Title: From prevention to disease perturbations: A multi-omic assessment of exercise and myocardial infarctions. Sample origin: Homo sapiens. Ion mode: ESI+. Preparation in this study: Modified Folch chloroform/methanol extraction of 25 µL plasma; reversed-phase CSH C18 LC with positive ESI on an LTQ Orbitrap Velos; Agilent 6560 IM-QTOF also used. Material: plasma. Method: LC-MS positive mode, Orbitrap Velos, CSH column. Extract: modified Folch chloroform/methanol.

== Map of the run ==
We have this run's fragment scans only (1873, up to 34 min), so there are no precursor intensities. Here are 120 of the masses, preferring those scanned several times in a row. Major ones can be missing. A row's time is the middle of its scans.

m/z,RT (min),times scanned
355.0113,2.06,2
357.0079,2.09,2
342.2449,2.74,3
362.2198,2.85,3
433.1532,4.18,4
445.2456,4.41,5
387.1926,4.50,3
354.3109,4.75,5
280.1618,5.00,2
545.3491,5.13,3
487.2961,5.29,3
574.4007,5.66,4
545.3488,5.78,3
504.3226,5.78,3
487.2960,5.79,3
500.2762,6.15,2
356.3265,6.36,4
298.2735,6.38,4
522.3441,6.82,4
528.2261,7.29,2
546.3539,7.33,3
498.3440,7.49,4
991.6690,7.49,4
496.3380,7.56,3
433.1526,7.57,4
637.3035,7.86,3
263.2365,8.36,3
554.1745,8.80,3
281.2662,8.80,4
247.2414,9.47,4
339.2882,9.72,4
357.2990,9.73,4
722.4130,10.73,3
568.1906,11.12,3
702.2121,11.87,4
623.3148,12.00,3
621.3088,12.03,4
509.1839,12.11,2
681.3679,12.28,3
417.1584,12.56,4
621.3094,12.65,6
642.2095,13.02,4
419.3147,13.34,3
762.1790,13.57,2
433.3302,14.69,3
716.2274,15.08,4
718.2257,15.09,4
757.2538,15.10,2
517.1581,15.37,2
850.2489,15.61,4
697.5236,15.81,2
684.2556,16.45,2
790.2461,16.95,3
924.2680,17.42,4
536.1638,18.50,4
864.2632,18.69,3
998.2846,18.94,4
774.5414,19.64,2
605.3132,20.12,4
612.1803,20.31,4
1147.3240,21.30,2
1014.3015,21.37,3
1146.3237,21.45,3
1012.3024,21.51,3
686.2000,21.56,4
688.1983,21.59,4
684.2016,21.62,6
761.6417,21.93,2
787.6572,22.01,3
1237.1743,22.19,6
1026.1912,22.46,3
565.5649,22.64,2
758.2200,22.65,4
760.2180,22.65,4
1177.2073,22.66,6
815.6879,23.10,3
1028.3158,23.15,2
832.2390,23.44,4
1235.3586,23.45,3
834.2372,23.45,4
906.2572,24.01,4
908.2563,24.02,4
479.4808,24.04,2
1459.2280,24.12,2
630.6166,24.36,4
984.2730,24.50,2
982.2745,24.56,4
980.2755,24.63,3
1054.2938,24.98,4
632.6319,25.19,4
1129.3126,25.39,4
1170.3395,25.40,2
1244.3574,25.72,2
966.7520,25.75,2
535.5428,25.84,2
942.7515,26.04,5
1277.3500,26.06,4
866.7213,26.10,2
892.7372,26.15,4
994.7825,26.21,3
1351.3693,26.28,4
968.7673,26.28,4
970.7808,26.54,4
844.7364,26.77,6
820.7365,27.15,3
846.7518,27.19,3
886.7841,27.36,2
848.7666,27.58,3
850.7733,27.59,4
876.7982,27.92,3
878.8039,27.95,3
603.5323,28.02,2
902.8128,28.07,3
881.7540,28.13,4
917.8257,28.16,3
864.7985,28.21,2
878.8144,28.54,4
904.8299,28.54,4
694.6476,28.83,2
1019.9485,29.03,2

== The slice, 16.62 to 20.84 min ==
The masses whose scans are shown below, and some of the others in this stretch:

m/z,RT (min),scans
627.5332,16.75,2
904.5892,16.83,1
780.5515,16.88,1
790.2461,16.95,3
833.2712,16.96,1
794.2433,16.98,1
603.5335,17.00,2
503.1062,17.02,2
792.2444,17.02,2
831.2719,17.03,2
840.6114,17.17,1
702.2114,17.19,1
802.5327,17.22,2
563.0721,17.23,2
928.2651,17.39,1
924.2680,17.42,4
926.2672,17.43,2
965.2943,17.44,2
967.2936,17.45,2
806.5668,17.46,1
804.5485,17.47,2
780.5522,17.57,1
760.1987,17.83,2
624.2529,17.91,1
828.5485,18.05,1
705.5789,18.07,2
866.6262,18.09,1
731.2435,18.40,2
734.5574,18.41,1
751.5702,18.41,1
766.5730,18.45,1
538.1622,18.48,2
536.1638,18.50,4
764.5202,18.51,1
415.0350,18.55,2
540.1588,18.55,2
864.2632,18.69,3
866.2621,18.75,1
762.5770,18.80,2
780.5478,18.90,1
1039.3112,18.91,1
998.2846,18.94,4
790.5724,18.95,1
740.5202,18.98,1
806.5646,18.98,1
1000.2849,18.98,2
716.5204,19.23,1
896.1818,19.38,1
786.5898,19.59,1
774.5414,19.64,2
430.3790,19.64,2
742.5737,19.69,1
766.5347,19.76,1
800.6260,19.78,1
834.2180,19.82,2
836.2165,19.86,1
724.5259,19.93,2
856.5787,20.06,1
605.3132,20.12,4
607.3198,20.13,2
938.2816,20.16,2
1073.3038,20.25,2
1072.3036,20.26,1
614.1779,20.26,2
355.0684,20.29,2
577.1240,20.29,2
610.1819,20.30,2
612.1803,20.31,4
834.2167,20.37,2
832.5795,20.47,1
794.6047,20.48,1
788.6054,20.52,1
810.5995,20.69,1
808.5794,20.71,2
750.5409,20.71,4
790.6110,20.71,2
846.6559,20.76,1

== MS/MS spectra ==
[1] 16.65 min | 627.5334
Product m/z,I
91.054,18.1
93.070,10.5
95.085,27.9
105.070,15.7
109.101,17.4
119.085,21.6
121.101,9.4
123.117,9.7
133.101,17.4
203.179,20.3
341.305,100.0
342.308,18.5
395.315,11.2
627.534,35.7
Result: Tentative composition C41H71O4+.
Peaks: 91.054 C7H7+ | 93.070 C7H9+ | 95.085 C7H11+ | 105.070 C8H9+ | 109.101 C8H13+ | 119.085 C9H11+ | 121.101 C9H13+ | 123.117 C9H15+ | 133.101 C10H13+ | 203.179 C15H23+ | 341.305 C21H41O3+ | 395.315 C24H43O4+ | 627.534 C41H71O4+ (precursor)

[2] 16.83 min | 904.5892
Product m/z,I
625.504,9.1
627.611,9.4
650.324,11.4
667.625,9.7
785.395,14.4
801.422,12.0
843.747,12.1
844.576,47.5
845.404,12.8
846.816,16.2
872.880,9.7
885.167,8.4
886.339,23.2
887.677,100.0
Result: Tentative composition C47H87NO13P+. Some main peaks are unassigned, so the spectrum may be mixed.

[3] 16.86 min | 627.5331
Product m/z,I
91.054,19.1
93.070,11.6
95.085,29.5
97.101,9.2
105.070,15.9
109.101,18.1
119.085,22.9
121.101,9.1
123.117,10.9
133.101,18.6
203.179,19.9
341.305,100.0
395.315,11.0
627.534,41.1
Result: Tentative composition C41H71O4+.
Peaks: 91.054 C7H7+ | 93.070 C7H9+ | 95.085 C7H11+ | 97.101 C7H13+ | 105.070 C8H9+ | 109.101 C8H13+ | 119.085 C9H11+ | 121.101 C9H13+ | 123.117 C9H15+ | 133.101 C10H13+ | 203.179 C15H23+ | 341.305 C21H41O3+ | 395.315 C24H43O4+ | 627.534 C41H71O4+ (precursor)

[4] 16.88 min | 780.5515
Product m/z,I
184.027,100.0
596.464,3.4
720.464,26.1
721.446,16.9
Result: Tentative composition C44H79NO8P+. Some main peaks are unassigned, so the spectrum may be mixed.

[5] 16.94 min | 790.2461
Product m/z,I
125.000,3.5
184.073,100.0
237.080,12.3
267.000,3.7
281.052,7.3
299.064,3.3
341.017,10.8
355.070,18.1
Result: Likely siloxane background ion. (p = 0.95)

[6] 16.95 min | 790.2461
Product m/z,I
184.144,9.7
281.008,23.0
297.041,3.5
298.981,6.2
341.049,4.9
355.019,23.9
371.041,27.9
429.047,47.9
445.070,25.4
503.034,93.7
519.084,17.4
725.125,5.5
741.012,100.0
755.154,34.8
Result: Likely siloxane background ion. A better scan would help confirm this. (p = 0.93)

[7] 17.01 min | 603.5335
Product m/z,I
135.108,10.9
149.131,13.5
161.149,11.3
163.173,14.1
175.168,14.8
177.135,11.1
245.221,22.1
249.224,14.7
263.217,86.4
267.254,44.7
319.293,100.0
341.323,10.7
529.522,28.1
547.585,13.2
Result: Tentative composition C39H71O4+.

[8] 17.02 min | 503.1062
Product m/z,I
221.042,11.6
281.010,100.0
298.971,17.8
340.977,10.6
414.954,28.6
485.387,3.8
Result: Likely siloxane background ion. A better scan would help confirm this. (p = 0.93)

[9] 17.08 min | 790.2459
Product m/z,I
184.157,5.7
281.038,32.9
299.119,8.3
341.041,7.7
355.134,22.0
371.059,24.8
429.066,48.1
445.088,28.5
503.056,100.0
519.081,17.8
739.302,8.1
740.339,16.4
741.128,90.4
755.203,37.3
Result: Likely siloxane background ion. A better scan would help confirm this. (p = 0.93)

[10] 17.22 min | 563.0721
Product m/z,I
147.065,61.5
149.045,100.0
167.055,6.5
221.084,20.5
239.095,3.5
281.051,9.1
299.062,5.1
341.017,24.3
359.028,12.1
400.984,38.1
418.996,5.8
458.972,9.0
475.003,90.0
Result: Likely siloxane background ion. (p = 0.95)

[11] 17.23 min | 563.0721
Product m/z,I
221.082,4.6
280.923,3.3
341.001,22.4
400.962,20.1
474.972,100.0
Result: Likely siloxane background ion. A better scan would help confirm this. (p = 0.93)

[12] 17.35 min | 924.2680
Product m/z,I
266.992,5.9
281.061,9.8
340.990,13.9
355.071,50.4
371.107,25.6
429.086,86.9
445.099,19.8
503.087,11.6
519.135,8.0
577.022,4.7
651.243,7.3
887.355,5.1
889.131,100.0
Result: Likely siloxane background ion. A better scan would help confirm this. (p = 0.93)

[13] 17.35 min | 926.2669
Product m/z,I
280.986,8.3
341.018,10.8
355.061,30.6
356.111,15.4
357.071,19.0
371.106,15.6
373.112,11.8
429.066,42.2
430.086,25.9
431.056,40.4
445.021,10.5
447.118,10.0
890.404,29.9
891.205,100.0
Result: Likely siloxane background ion. A better scan would help confirm this. (p = 0.93)

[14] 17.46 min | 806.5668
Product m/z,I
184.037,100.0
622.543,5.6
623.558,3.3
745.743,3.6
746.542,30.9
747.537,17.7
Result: Probably PC 38:6, C46H80NO8P, as [M+H]+. A better scan would help confirm this. (p = 0.71).
Peaks: 184.037 C4H11NO5P+

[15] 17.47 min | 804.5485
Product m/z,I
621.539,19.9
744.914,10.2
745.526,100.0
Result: The ion is C44H80NNaO8P+. A better scan would help confirm this. Some main peaks are unassigned, so the spectrum may be mixed.

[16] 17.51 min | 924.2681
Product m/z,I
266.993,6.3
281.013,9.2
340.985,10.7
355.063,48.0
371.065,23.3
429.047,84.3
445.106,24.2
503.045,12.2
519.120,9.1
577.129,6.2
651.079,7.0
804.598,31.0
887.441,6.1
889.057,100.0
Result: Likely siloxane background ion. A better scan would help confirm this. (p = 0.93)

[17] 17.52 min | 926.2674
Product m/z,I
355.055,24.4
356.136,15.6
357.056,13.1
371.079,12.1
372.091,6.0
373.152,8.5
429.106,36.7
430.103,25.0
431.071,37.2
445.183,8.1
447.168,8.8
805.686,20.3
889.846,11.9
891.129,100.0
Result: Likely siloxane background ion. A better scan would help confirm this. (p = 0.93)

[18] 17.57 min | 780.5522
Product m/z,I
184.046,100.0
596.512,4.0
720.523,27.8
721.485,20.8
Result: Tentative composition C44H79NO8P+.

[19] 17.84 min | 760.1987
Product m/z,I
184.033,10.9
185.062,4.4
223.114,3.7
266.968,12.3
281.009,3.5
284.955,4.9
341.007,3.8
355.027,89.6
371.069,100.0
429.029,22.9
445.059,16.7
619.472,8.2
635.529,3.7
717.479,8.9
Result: Likely siloxane background ion. A better scan would help confirm this. (p = 0.93)

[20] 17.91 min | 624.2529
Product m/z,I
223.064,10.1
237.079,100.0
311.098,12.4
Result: Tentative formulas, best first: C32H38N3O10+, score 0.10.

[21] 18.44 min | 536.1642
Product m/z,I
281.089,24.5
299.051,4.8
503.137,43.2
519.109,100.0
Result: Likely siloxane background ion. A better scan would help confirm this. (p = 0.93)

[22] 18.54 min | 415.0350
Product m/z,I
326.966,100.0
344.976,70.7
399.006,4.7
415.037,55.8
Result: Likely inorganic or metal-containing ion. (p = 0.80)

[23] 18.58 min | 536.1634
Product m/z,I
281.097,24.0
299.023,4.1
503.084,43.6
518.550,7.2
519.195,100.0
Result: Likely siloxane background ion. A better scan would help confirm this. (p = 0.93)

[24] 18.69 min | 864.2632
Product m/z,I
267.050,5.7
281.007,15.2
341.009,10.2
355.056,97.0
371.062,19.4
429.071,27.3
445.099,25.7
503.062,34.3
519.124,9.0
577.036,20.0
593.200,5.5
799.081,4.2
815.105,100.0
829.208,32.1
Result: Likely siloxane background ion. A better scan would help confirm this. (p = 0.93)

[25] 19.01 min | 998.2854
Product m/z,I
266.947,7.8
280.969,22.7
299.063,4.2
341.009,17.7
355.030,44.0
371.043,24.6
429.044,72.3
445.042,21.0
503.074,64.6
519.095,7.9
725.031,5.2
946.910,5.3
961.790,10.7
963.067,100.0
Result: Likely siloxane background ion. A better scan would help confirm this. (p = 0.93)

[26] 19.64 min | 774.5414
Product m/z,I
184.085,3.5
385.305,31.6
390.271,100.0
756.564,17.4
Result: Tentative composition C45H77NO7P+. A better scan would help confirm this.

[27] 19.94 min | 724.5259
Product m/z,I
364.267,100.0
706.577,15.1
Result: Tentative composition C41H75NO7P+. A better scan would help confirm this.

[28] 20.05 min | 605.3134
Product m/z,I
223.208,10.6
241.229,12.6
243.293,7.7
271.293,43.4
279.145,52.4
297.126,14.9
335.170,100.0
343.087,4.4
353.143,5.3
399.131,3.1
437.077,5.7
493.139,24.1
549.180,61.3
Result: The ion is C33H51O6P2+. A better scan would help confirm this.

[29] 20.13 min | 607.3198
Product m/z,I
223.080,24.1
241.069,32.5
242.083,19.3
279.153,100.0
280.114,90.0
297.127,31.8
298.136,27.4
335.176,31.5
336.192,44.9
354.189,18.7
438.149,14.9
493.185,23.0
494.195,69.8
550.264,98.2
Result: Tentative composition C33H51O6P2+. What was isolated is the M+2 isotope of that ion.

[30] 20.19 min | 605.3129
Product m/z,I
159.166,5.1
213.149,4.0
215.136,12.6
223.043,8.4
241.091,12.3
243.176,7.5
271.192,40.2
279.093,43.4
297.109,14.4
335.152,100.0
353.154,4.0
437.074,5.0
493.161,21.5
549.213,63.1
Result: [M+H]+ of C33H50O6P2, probably Bis (2,4-di-tert-butylphenyl) pentaerythritol diphosphite, CC(C)(C)c1ccc(OP2OCC3(CO2)COP(Oc2ccc(C(C)(C)C)cc2C(C)(C)C)OC3)c(C(C)(C)C)c1. (p = 0.73). Class: Benzene and substituted derivatives. A better scan would help confirm this.
Chance of each structure for C33H50O6P2 [M+H]+: Bis (2,4-di-tert-butylphenyl) pentaerythritol diphosphite, CC(C)(C)c1ccc(OP2OCC3(CO2)COP(Oc2ccc(C(C)(C)C)cc2C(C)(C)C)OC3)c(C(C)(C)C)c1: 73% | not listed: 27%
Peaks: 335.152 C15H29O4P2+

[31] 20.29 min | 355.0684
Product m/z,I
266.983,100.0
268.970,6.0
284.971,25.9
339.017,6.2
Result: Likely siloxane background ion. A better scan would help confirm this. (p = 0.93)

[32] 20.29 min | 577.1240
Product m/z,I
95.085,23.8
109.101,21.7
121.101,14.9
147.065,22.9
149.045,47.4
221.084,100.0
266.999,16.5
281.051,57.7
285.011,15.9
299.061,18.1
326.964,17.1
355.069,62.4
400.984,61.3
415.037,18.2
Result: By mass alone: 147.065 C6H11O4+, 121.101 C9H13+, 109.101 C8H13+, 95.085 C7H11+.

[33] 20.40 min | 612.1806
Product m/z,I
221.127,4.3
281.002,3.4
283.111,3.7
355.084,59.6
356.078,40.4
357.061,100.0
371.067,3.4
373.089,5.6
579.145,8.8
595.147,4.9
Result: Tentative formulas, best first: C29H30N3O12+, score 0.13.

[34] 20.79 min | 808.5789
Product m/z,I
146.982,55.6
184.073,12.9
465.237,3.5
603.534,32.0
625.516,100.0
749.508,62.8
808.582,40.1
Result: Tentative composition C44H84NNaO8P+. (p = 0.64). Class: Glycerophospholipids.
Peaks: 146.982 C2H5NaO4P+ | 749.508 C41H75NaO8P+ loss of C3H9N | 808.582 C44H84NNaO8P+ (precursor)

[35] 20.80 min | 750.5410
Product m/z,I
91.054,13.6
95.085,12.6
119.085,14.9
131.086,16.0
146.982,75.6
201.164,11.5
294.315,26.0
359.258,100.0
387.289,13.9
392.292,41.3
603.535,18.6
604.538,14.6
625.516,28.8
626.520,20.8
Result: Probably PE 38:4, C43H78NO8P, as [M+H-H2O]+. A better scan would help confirm this. (p = 0.73).
Peaks: 91.054 C7H7+ | 95.085 C7H11+ | 119.085 C9H11+ | 131.086 C10H11+ | 201.164 C15H21+ | 294.315 C20H40N+ | 359.258 C23H35O3+ | 387.289 C25H39O3+ | 392.292 C20H43NO4P+ | 603.535 C39H71O4+

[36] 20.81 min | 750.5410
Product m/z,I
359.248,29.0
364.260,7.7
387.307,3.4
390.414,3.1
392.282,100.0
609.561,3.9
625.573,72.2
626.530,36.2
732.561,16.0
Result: Probably PE 38:4, C43H78NO8P, as [M+H-H2O]+. (p = 0.78).
Peaks: 364.260 C18H39NO4P+

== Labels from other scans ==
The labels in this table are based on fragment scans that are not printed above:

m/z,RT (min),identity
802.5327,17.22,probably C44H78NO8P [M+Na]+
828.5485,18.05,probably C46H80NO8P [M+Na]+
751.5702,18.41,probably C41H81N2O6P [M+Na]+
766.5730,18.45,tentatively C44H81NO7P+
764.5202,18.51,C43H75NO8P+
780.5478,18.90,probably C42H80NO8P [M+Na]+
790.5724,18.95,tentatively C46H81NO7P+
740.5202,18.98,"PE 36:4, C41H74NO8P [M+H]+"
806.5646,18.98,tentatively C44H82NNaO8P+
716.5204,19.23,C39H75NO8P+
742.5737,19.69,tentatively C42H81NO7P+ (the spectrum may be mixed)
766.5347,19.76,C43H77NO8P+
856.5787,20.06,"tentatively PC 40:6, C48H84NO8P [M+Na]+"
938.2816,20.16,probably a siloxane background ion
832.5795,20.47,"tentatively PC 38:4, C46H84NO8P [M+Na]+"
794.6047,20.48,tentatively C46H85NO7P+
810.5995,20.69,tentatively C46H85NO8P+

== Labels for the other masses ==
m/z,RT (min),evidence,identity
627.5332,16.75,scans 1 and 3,tentatively C41H71O4+
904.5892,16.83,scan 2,tentatively C47H87NO13P+ (the spectrum may be mixed)
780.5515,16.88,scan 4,tentatively C44H79NO8P+ (the spectrum may be mixed)
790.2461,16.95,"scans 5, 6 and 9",probably a siloxane background ion
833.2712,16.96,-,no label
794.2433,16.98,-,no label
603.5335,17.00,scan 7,tentatively C39H71O4+
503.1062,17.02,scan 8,probably a siloxane background ion
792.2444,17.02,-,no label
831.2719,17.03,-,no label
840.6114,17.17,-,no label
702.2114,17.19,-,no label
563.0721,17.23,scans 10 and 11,probably a siloxane background ion
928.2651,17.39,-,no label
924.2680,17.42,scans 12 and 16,probably a siloxane background ion
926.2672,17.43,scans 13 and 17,probably a siloxane background ion
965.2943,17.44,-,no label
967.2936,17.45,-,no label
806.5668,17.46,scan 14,"likely PC 38:6, C46H80NO8P [M+H]+"
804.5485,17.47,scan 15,probably C44H80NNaO8P+ (the spectrum may be mixed)
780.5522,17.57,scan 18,tentatively C44H79NO8P+
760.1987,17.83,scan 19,probably a siloxane background ion
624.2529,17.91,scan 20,no label
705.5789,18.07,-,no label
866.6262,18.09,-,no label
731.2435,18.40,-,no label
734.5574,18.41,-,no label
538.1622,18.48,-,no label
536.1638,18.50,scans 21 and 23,probably a siloxane background ion
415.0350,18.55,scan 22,probably an inorganic or metal-containing ion
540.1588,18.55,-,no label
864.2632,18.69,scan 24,probably a siloxane background ion
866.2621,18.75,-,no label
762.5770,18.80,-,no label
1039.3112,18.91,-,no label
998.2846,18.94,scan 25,probably a siloxane background ion
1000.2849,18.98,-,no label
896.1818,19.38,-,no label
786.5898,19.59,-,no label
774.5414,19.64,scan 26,tentatively C45H77NO7P+
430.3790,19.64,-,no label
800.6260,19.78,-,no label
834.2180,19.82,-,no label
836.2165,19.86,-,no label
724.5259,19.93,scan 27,tentatively C41H75NO7P+
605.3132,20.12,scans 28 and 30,"likely Bis (2,4-di-tert-butylphenyl) pentaerythritol diphosphite, C33H50O6P2 [M+H]+, usually a lab contaminant"
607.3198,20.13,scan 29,perhaps an isotope peak of C33H51O6P2+
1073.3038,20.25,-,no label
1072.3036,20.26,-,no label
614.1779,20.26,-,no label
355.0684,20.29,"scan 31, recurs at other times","probably a siloxane background ion (perhaps background, or a peak's tail)"
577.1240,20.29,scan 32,no label
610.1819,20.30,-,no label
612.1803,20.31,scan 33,no label
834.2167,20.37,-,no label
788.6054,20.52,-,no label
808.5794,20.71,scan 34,tentatively C44H84NNaO8P+
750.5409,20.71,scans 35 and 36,"likely PE 38:4, C43H78NO8P [M+H-H2O]+"
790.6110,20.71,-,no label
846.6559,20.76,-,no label